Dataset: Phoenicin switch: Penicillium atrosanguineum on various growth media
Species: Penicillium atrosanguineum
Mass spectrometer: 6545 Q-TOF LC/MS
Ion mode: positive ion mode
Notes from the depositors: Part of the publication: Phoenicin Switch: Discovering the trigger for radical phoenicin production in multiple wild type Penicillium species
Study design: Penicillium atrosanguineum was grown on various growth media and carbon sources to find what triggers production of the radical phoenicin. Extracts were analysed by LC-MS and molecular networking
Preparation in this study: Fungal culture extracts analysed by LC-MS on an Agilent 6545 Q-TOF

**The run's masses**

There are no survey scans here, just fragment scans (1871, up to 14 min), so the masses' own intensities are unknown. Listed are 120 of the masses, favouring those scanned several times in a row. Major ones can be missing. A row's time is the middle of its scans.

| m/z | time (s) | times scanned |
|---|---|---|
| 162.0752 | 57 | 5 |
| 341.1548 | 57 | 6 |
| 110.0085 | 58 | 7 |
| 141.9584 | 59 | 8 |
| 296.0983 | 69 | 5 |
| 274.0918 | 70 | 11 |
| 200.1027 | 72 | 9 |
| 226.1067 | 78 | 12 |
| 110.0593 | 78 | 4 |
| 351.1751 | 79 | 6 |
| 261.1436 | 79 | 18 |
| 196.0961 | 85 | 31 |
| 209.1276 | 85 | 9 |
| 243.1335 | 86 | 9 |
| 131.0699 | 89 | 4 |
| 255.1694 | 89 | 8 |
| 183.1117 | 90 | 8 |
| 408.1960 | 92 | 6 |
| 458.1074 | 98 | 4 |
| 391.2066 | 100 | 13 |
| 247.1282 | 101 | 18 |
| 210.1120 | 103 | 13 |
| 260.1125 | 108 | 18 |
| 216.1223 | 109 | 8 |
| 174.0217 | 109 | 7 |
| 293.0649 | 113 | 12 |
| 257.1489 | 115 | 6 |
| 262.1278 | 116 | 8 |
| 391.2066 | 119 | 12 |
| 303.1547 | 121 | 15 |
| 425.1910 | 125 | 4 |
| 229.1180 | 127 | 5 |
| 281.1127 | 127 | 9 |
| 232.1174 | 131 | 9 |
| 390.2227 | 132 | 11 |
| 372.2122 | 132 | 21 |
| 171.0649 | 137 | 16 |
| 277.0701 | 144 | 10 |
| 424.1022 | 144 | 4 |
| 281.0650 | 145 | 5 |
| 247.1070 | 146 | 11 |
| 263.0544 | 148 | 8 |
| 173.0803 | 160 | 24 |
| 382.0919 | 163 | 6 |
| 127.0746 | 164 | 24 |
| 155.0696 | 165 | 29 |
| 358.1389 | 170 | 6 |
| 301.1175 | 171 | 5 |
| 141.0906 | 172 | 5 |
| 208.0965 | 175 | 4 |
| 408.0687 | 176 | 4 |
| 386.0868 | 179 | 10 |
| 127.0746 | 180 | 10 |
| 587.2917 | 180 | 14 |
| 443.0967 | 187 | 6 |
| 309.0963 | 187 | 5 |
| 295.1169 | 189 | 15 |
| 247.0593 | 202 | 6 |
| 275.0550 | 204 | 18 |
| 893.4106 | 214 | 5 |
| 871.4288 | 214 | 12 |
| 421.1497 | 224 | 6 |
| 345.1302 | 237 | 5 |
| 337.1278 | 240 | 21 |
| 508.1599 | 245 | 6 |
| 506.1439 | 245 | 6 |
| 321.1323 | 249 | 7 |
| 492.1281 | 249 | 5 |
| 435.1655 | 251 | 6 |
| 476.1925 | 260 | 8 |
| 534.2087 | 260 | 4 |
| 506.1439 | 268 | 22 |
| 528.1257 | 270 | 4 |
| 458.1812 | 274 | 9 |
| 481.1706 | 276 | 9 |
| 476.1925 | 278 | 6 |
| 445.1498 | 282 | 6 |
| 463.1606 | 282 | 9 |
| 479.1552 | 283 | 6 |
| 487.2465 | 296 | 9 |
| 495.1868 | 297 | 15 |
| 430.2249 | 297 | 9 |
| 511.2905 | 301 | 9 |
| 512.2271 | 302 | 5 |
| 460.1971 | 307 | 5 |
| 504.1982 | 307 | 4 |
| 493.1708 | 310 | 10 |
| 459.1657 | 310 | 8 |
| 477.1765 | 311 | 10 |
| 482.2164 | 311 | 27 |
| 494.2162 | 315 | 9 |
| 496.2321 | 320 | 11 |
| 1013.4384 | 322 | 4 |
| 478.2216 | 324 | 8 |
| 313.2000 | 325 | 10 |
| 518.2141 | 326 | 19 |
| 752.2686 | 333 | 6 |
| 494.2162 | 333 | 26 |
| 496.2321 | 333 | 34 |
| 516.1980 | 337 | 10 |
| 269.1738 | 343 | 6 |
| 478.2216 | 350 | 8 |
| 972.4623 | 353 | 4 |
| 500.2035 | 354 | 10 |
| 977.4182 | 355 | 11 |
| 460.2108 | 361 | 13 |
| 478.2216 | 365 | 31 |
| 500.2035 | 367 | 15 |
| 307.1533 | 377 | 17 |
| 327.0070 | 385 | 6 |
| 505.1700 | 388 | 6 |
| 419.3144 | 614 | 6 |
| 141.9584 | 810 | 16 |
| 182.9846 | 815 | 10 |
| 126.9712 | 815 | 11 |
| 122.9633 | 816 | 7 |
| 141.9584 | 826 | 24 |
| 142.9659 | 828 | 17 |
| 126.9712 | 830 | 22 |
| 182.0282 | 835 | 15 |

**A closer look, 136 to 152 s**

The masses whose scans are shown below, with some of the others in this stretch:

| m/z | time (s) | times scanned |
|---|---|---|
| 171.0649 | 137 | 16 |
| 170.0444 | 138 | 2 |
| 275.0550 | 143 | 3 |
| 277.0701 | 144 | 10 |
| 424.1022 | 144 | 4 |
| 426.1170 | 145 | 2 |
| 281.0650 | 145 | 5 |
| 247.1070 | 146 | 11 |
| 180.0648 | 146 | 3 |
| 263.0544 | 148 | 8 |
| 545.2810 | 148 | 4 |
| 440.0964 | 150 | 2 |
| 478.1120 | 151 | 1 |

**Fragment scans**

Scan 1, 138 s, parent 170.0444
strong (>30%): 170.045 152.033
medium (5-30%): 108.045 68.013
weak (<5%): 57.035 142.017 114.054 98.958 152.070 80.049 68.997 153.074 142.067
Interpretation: Likely formula C7H7NO4 ([M+H]+, ion C7H8NO4+). (p = 0.89).
Structure candidates for C7H7NO4 [M+H]+, most likely first: COc1c[nH]cc(C(=O)O)c1=O (in silico), p=9%; 5-hydroxy-6-methyl-4-oxo-1H-pyridine-3-carboxylic acid, Cc1[nH]cc(C(=O)O)c(=O)c1O, p=5%; none of these, p=86%
Peak assignments: 68.013 C3H2NO+; 68.997 C3HO2+; 80.049 C5H6N+ (loss of C2H2O4); 108.045 C6H6NO+ (loss of CH2O3); 114.054 C5H8NO2+ (loss of C2O2); 152.033 C7H6NO3+ (loss of H2O); 170.045 C7H8NO4+ precursor

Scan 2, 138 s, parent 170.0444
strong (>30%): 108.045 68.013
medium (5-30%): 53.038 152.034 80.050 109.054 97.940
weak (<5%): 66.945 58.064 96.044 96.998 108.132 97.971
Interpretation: Likely formula C7H7NO4 ([M+H]+, ion C7H8NO4+). (p = 0.88).
Peak assignments: 53.038 C4H5+; 68.013 C3H2NO+; 80.050 C5H6N+ (loss of C2H2O4); 108.045 C6H6NO+ (loss of CH2O3); 152.034 C7H6NO3+ (loss of H2O)

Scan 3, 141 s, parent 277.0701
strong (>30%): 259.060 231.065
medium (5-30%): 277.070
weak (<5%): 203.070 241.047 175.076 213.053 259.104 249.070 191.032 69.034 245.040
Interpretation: Likely formula C14H12O6 ([M+H]+, ion C14H13O6+). (p = 0.92).
Peak assignments: 175.076 C11H11O2+; 203.070 C12H11O3+ (loss of C2H2O3); 213.053 C13H9O3+ (loss of CH2O2 + H2O); 231.065 C13H11O4+ (loss of CH2O2); 241.047 C14H9O4+ (loss of 2 H2O); 259.060 C14H11O5+ (loss of H2O); 277.070 C14H13O6+ precursor

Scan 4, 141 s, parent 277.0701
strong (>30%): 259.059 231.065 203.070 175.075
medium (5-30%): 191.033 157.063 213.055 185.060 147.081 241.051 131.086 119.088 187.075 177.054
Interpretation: Likely formula C14H12O6 ([M+H]+, ion C14H13O6+). (p = 0.97).
Peak assignments: 147.081 C10H11O+; 157.063 C11H9O+; 175.075 C11H11O2+; 177.054 C10H9O3+; 185.060 C12H9O2+ (loss of C2H4O4); 187.075 C12H11O2+ (loss of C2H2O4); 191.033 C10H7O4+ (loss of C4H6O2); 203.070 C12H11O3+ (loss of C2H2O3); 213.055 C13H9O3+ (loss of CH2O2 + H2O); 231.065 C13H11O4+ (loss of CH2O2); 259.059 C14H11O5+ (loss of H2O)

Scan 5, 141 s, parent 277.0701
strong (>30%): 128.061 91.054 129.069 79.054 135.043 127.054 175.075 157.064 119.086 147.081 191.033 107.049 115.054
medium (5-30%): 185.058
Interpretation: Likely formula C14H12O6 ([M+H]+, ion C14H13O6+). (p = 0.77).
Peak assignments: 79.054 C6H7+; 91.054 C7H7+; 107.049 C7H7O+; 115.054 C9H7+; 127.054 C10H7+; 128.061 C10H8+•; 129.069 C10H9+; 135.043 C8H7O2+; 147.081 C10H11O+; 157.064 C11H9O+; 175.075 C11H11O2+; 185.058 C12H9O2+ (loss of C2H4O4); 191.033 C10H7O4+ (loss of C4H6O2)

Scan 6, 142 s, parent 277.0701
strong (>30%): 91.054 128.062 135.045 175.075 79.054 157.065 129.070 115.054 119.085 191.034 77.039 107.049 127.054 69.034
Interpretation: Likely formula C14H12O6 ([M+H]+, ion C14H13O6+). (p = 0.77).
Peak assignments: 69.034 C4H5O+; 77.039 C6H5+; 79.054 C6H7+; 91.054 C7H7+; 107.049 C7H7O+; 115.054 C9H7+; 127.054 C10H7+; 128.062 C10H8+•; 129.070 C10H9+; 135.045 C8H7O2+; 157.065 C11H9O+; 175.075 C11H11O2+; 191.034 C10H7O4+ (loss of C4H6O2)

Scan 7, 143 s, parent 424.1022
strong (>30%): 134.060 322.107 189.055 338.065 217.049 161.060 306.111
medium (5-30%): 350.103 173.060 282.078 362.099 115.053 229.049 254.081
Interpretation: Likely formula C22H17NO8 ([M+H]+, ion C22H18NO8+). (p = 0.94).
Peak assignments: 115.053 C9H7+; 134.060 C8H8NO+; 161.060 C10H9O2+; 173.060 C11H9O2+; 189.055 C11H9O3+; 217.049 C12H9O4+; 229.049 C13H9O4+; 254.081 C15H12NO3+; 306.111 C19H16NO3+; 322.107 C19H16NO4+; 338.065 C18H12NO6+ (loss of C4H6O2); 350.103 C20H16NO5+ (loss of C2H2O3)

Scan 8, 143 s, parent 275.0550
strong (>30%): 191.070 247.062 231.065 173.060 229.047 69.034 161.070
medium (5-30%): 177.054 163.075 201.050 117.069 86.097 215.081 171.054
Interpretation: Mass differences fit CO2 to 231.065. Small ions: 69.034 C4H5O+. Formula: undetermined. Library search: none.

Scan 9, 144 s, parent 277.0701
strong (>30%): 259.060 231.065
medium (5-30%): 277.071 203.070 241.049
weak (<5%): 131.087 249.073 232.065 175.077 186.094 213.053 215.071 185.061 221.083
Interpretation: Likely formula C14H12O6 ([M+H]+, ion C14H13O6+). (p = 0.92).
Peak assignments: 203.070 C12H11O3+ (loss of C2H2O3); 231.065 C13H11O4+ (loss of CH2O2); 241.049 C14H9O4+ (loss of 2 H2O); 259.060 C14H11O5+ (loss of H2O); 277.071 C14H13O6+ precursor

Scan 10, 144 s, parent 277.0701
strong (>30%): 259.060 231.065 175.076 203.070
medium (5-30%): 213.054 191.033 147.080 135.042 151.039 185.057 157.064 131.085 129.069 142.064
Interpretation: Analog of alternarian acid (COc1cc(O)c(C(=O)O)c(-c2c(C)cc(C(=O)O)oc2=O)c1); mass difference -43.9898, -CO2. So [M+H]+ of C14H12O6. The link is tentative.
Peak assignments: 129.069 C10H9+; 131.085 C10H11+; 147.080 C10H11O+; 157.064 C11H9O+; 175.076 C11H11O2+; 203.070 C12H11O3+ (loss of C2H2O3); 213.054 C13H9O3+ (loss of CH2O2 + H2O); 231.065 C13H11O4+ (loss of CH2O2); 259.060 C14H11O5+ (loss of H2O)

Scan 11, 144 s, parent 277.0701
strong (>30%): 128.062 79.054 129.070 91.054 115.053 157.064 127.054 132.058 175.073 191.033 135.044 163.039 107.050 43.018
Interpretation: Likely formula C14H12O6 ([M+H]+, ion C14H13O6+). (p = 0.77).
Peak assignments: 43.018 C2H3O+; 79.054 C6H7+; 91.054 C7H7+; 107.050 C7H7O+; 115.053 C9H7+; 127.054 C10H7+; 128.062 C10H8+•; 129.070 C10H9+; 135.044 C8H7O2+; 157.064 C11H9O+; 163.039 C9H7O3+; 191.033 C10H7O4+ (loss of C4H6O2)

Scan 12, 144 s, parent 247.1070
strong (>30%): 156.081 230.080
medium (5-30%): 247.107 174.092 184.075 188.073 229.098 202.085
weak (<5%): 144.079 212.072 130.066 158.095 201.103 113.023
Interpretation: Likely formula C13H14N2O3 ([M+H]+, ion C13H15N2O3+). (p = 0.92).
Structure candidates for C13H14N2O3 [M+H]+, most likely first: O=C(O)C1Cc2c([nH]c3ccccc23)C(CO)N1, p=43%; 2-amino-5-(1H-indol-3-yl)-4-oxopentanoic acid, NC(CC(=O)Cc1c[nH]c2ccccc12)C(=O)O, p=4%; none of these, p=53%
Peak assignments: 156.081 C11H10N+ (loss of C2H5NO3); 174.092 C11H12NO+ (loss of C2H3NO2); 184.075 C12H10NO+ (loss of CH5NO2); 202.085 C12H12NO2+ (loss of CH3NO); 229.098 C13H13N2O2+ (loss of H2O); 230.080 C13H12NO3+ (loss of NH3); 247.107 C13H15N2O3+ precursor

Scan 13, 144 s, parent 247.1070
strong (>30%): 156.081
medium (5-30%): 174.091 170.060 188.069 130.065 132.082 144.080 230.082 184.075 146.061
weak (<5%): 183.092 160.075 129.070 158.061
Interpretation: Likely formula C13H14N2O3 ([M+H]+, ion C13H15N2O3+). (p = 0.92).
Structure candidates for C13H14N2O3 [M+H]+, most likely first: O=C(O)C1Cc2c([nH]c3ccccc23)C(CO)N1, p=43%; 2-amino-5-(1H-indol-3-yl)-4-oxopentanoic acid, NC(CC(=O)Cc1c[nH]c2ccccc12)C(=O)O, p=4%; none of these, p=53%
Peak assignments: 129.070 C10H9+; 130.065 C9H8N+; 144.080 C10H10N+; 156.081 C11H10N+ (loss of C2H5NO3); 160.075 C10H10NO+ (loss of C3H5NO2); 170.060 C11H8NO+ (loss of C2H7NO2); 174.091 C11H12NO+ (loss of C2H3NO2); 183.092 C12H11N2+ (loss of CH2O2 + H2O); 184.075 C12H10NO+ (loss of CH5NO2); 230.082 C13H12NO3+ (loss of NH3)

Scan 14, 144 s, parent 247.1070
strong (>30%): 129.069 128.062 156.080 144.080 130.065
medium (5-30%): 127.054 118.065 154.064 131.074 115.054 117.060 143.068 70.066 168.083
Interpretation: Likely formula C13H14N2O3 ([M+H]+, ion C13H15N2O3+). (p = 0.97).
Structure candidates for C13H14N2O3 [M+H]+, most likely first: O=C(O)C1Cc2c([nH]c3ccccc23)C(CO)N1, p=44%; 3-(3-acetylindol-3-yl)-2-aminopropanoic acid, CC(=O)C1(CC(N)C(=O)O)C=Nc2ccccc21, p=10%; 3-[amino(1H-indol-3-yl)methyl]oxetane-3-carboxylic acid, NC(c1c[nH]c2ccccc12)C1(C(=O)O)COC1, p=3%; 2-amino-2-[3-(1H-indol-3-yl)oxetan-3-yl]acetic acid, NC(C(=O)O)C1(c2c[nH]c3ccccc23)COC1, p=3%; 3-amino-5-(hydroxymethyl)-4-(1H-indol-3-yl)oxolan-2-one, NC1C(=O)OC(CO)C1c1c[nH]c2ccccc12, p=3%; none of these, p=37%
Peak assignments: 115.054 C9H7+; 118.065 C8H8N+; 127.054 C10H7+; 128.062 C10H8+•; 129.069 C10H9+; 130.065 C9H8N+; 144.080 C10H10N+; 154.064 C11H8N+ (loss of C2H7NO3); 156.080 C11H10N+ (loss of C2H5NO3)

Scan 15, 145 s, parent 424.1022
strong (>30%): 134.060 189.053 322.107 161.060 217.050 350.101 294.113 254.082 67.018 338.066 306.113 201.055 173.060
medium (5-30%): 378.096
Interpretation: Likely formula C22H17NO8 ([M+H]+, ion C22H18NO8+). (p = 0.94).
Peak assignments: 67.018 C4H3O+; 134.060 C8H8NO+; 161.060 C10H9O2+; 173.060 C11H9O2+; 189.053 C11H9O3+; 201.055 C12H9O3+; 217.050 C12H9O4+; 254.082 C15H12NO3+; 294.113 C18H16NO3+; 306.113 C19H16NO3+; 322.107 C19H16NO4+; 338.066 C18H12NO6+ (loss of C4H6O2); 350.101 C20H16NO5+ (loss of C2H2O3); 378.096 C21H16NO6+ (loss of CH2O2)

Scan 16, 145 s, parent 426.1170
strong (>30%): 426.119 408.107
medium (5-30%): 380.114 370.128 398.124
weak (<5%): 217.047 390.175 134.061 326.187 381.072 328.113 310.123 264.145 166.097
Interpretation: Ion formula probably C22H20NO8+. This scan alone may not settle the call. (p = 0.75).
Peak assignments: 370.128 C20H20NO6+ (loss of C2O2); 380.114 C21H18NO6+ (loss of CH2O2); 398.124 C21H20NO7+ (loss of CO); 408.107 C22H18NO7+ (loss of H2O); 426.119 C22H20NO8+ precursor

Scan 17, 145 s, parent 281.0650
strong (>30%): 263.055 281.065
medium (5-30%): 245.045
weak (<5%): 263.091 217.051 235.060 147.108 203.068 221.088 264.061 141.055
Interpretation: Likely formula C13H12O7 ([M+H]+, ion C13H13O7+). (p = 0.97).
Peak assignments: 245.045 C13H9O5+ (loss of 2 H2O); 263.055 C13H11O6+ (loss of H2O); 281.065 C13H13O7+ precursor

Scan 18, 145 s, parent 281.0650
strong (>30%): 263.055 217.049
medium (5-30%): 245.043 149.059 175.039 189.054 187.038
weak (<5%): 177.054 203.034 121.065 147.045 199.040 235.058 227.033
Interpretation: Likely formula C13H12O7 ([M+H]+, ion C13H13O7+). (p = 0.93).
Peak assignments: 121.065 C8H9O+; 149.059 C9H9O2+; 175.039 C10H7O3+; 177.054 C10H9O3+; 187.038 C11H7O3+ (loss of C2H6O4); 189.054 C11H9O3+ (loss of C2H4O4); 203.034 C11H7O4+ (loss of C2H6O3); 217.049 C12H9O4+ (loss of CH2O2 + H2O); 245.043 C13H9O5+ (loss of 2 H2O); 263.055 C13H11O6+ (loss of H2O)

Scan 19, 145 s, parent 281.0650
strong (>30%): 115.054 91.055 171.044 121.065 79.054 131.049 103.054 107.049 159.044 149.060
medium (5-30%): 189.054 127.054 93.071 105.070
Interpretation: Likely formula C13H12O7 ([M+H]+, ion C13H13O7+). (p = 0.88).
Peak assignments: 79.054 C6H7+; 91.055 C7H7+; 103.054 C8H7+; 105.070 C8H9+; 107.049 C7H7O+; 115.054 C9H7+; 121.065 C8H9O+; 127.054 C10H7+; 131.049 C9H7O+; 149.060 C9H9O2+; 159.044 C10H7O2+; 171.044 C11H7O2+; 189.054 C11H9O3+ (loss of C2H4O4)

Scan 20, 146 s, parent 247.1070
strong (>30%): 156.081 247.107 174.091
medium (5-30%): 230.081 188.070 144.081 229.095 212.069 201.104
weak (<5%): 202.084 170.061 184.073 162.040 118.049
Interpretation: Likely formula C13H14N2O3 ([M+H]+, ion C13H15N2O3+). (p = 0.92).
Structure candidates for C13H14N2O3 [M+H]+, most likely first: O=C(O)C1Cc2c([nH]c3ccccc23)C(CO)N1, p=43%; 2-amino-5-(1H-indol-3-yl)-4-oxopentanoic acid, NC(CC(=O)Cc1c[nH]c2ccccc12)C(=O)O, p=4%; none of these, p=53%
Peak assignments: 144.081 C10H10N+; 156.081 C11H10N+ (loss of C2H5NO3); 174.091 C11H12NO+ (loss of C2H3NO2); 188.070 C11H10NO2+ (loss of C2H5NO); 202.084 C12H12NO2+ (loss of CH3NO); 212.069 C13H10NO2+ (loss of H2O + NH3); 230.081 C13H12NO3+ (loss of NH3); 247.107 C13H15N2O3+ precursor

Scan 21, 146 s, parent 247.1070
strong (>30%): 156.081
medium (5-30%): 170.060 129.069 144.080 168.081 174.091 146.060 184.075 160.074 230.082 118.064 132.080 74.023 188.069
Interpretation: Likely formula C13H14N2O3 ([M+H]+, ion C13H15N2O3+). (p = 0.96).
Structure candidates for C13H14N2O3 [M+H]+, most likely first: O=C(O)C1Cc2c([nH]c3ccccc23)C(CO)N1, p=38%; 3-(2-acetyl-1H-indol-3-yl)-2-aminopropanoic acid, CC(=O)c1[nH]c2ccccc2c1CC(N)C(=O)O, p=4%; 3-(3-acetylindol-3-yl)-2-aminopropanoic acid, CC(=O)C1(CC(N)C(=O)O)C=Nc2ccccc21, p=3%; none of these, p=55%
Peak assignments: 74.023 C2H4NO2+; 118.064 C8H8N+; 129.069 C10H9+; 132.080 C9H10N+; 144.080 C10H10N+; 146.060 C9H8NO+; 156.081 C11H10N+ (loss of C2H5NO3); 168.081 C12H10N+ (loss of CH5NO3); 170.060 C11H8NO+ (loss of C2H7NO2); 174.091 C11H12NO+ (loss of C2H3NO2); 184.075 C12H10NO+ (loss of CH5NO2); 188.069 C11H10NO2+ (loss of C2H5NO); 230.082 C13H12NO3+ (loss of NH3)

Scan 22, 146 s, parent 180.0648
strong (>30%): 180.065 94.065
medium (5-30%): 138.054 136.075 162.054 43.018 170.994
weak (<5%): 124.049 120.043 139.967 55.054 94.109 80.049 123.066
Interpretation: [M+H]+, C9H9NO3, CC(=O)Nc1ccc(C(=O)O)cc1, 4-Acetamidobenzoic acid [level 2].
Peak assignments: 43.018 C2H3O+; 94.065 C6H8N+ (loss of C3H2O3); 120.043 C7H6NO+ (loss of C2H4O2); 136.075 C8H10NO+ (loss of CO2); 138.054 C7H8NO2+ (loss of C2H2O); 162.054 C9H8NO2+ (loss of H2O); 180.065 C9H10NO3+ precursor

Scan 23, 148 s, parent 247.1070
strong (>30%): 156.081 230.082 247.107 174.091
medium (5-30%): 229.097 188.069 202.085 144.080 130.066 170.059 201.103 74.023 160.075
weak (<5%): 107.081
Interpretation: Likely formula C13H14N2O3 ([M+H]+, ion C13H15N2O3+). (p = 0.92).
Structure candidates for C13H14N2O3 [M+H]+, most likely first: O=C(O)C1Cc2c([nH]c3ccccc23)C(CO)N1, p=43%; 2-amino-5-(1H-indol-3-yl)-4-oxopentanoic acid, NC(CC(=O)Cc1c[nH]c2ccccc12)C(=O)O, p=4%; none of these, p=53%
Peak assignments: 74.023 C2H4NO2+; 144.080 C10H10N+; 156.081 C11H10N+ (loss of C2H5NO3); 160.075 C10H10NO+ (loss of C3H5NO2); 170.059 C11H8NO+ (loss of C2H7NO2); 174.091 C11H12NO+ (loss of C2H3NO2); 188.069 C11H10NO2+ (loss of C2H5NO); 202.085 C12H12NO2+ (loss of CH3NO); 229.097 C13H13N2O2+ (loss of H2O); 230.082 C13H12NO3+ (loss of NH3); 247.107 C13H15N2O3+ precursor

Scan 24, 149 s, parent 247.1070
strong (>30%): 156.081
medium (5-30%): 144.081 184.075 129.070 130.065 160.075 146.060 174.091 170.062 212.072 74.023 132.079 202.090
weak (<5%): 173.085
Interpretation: Likely formula C13H14N2O3 ([M+H]+, ion C13H15N2O3+). (p = 0.95).
Structure candidates for C13H14N2O3 [M+H]+, most likely first: O=C(O)C1Cc2c([nH]c3ccccc23)C(CO)N1, p=38%; 3-(2-acetyl-1H-indol-3-yl)-2-aminopropanoic acid, CC(=O)c1[nH]c2ccccc2c1CC(N)C(=O)O, p=4%; 3-(3-acetylindol-3-yl)-2-aminopropanoic acid, CC(=O)C1(CC(N)C(=O)O)C=Nc2ccccc21, p=3%; none of these, p=55%
Peak assignments: 74.023 C2H4NO2+; 129.070 C10H9+; 130.065 C9H8N+; 144.081 C10H10N+; 146.060 C9H8NO+; 156.081 C11H10N+ (loss of C2H5NO3); 160.075 C10H10NO+ (loss of C3H5NO2); 174.091 C11H12NO+ (loss of C2H3NO2); 184.075 C12H10NO+ (loss of CH5NO2)

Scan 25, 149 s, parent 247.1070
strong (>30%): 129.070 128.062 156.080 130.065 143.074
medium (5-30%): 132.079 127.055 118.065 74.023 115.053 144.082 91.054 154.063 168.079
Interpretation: Likely formula C13H14N2O3 ([M+H]+, ion C13H15N2O3+). (p = 0.97).
Structure candidates for C13H14N2O3 [M+H]+, most likely first: O=C(O)C1Cc2c([nH]c3ccccc23)C(CO)N1, p=44%; 3-(3-acetylindol-3-yl)-2-aminopropanoic acid, CC(=O)C1(CC(N)C(=O)O)C=Nc2ccccc21, p=10%; 3-[amino(1H-indol-3-yl)methyl]oxetane-3-carboxylic acid, NC(c1c[nH]c2ccccc12)C1(C(=O)O)COC1, p=3%; 2-amino-2-[3-(1H-indol-3-yl)oxetan-3-yl]acetic acid, NC(C(=O)O)C1(c2c[nH]c3ccccc23)COC1, p=3%; 3-amino-5-(hydroxymethyl)-4-(1H-indol-3-yl)oxolan-2-one, NC1C(=O)OC(CO)C1c1c[nH]c2ccccc12, p=3%; none of these, p=37%
Peak assignments: 74.023 C2H4NO2+; 91.054 C7H7+; 115.053 C9H7+; 118.065 C8H8N+; 127.055 C10H7+; 128.062 C10H8+•; 129.070 C10H9+; 130.065 C9H8N+; 132.079 C9H10N+; 154.063 C8H10O3+•; 156.080 C11H10N+ (loss of C2H5NO3); 168.079 C9H12O3+•

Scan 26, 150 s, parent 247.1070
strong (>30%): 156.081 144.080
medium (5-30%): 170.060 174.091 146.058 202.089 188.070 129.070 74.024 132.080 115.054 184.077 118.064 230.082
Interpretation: Likely formula C13H14N2O3 ([M+H]+, ion C13H15N2O3+). (p = 0.95).
Structure candidates for C13H14N2O3 [M+H]+, most likely first: O=C(O)C1Cc2c([nH]c3ccccc23)C(CO)N1, p=38%; 3-(2-acetyl-1H-indol-3-yl)-2-aminopropanoic acid, CC(=O)c1[nH]c2ccccc2c1CC(N)C(=O)O, p=4%; 3-(3-acetylindol-3-yl)-2-aminopropanoic acid, CC(=O)C1(CC(N)C(=O)O)C=Nc2ccccc21, p=3%; none of these, p=55%
Peak assignments: 74.024 C2H4NO2+; 115.054 C9H7+; 118.064 C8H8N+; 129.070 C10H9+; 132.080 C9H10N+; 144.080 C10H10N+; 156.081 C11H10N+ (loss of C2H5NO3); 170.060 C11H8NO+ (loss of C2H7NO2); 174.091 C11H12NO+ (loss of C2H3NO2); 188.070 C11H10NO2+ (loss of C2H5NO); 230.082 C13H12NO3+ (loss of NH3)

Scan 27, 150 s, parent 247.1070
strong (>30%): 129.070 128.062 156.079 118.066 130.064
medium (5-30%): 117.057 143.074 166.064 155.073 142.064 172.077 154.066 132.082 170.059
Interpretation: Likely formula C13H14N2O3 ([M+H]+, ion C13H15N2O3+). (p = 0.96).
Structure candidates for C13H14N2O3 [M+H]+, most likely first: O=C(O)C1Cc2c([nH]c3ccccc23)C(CO)N1, p=44%; 3-(3-acetylindol-3-yl)-2-aminopropanoic acid, CC(=O)C1(CC(N)C(=O)O)C=Nc2ccccc21, p=10%; 3-[amino(1H-indol-3-yl)methyl]oxetane-3-carboxylic acid, NC(c1c[nH]c2ccccc12)C1(C(=O)O)COC1, p=3%; 2-amino-2-[3-(1H-indol-3-yl)oxetan-3-yl]acetic acid, NC(C(=O)O)C1(c2c[nH]c3ccccc23)COC1, p=3%; 3-amino-5-(hydroxymethyl)-4-(1H-indol-3-yl)oxolan-2-one, NC1C(=O)OC(CO)C1c1c[nH]c2ccccc12, p=3%; none of these, p=37%
Peak assignments: 117.057 C8H7N+•; 118.066 C8H8N+; 128.062 C10H8+•; 129.070 C10H9+; 130.064 C9H8N+; 142.064 C10H8N+; 154.066 C11H8N+ (loss of C2H7NO3); 155.073 C11H9N+•; 166.064 C12H8N+; 170.059 C11H8NO+ (loss of C2H7NO2)

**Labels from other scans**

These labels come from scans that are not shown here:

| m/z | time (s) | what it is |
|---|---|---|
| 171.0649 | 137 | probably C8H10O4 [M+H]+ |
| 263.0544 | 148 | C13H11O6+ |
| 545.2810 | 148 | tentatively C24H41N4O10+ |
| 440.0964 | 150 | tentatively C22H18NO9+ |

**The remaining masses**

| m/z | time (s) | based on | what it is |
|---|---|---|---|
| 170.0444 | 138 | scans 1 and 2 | probably C7H7NO4 [M+H]+ |
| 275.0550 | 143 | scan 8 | not assigned |
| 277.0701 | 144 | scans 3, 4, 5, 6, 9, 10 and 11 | probably C14H12O6 [M+H]+ |
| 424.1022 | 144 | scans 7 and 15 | probably C22H17NO8 [M+H]+ |
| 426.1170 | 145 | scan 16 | tentatively C22H20NO8+ |
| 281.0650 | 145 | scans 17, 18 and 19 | probably C13H12O7 [M+H]+ |
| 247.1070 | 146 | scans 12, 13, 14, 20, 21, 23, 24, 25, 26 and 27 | probably C13H14N2O3 [M+H]+ |
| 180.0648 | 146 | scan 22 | putatively 4-Acetamidobenzoic acid, C9H9NO3 [M+H]+ |
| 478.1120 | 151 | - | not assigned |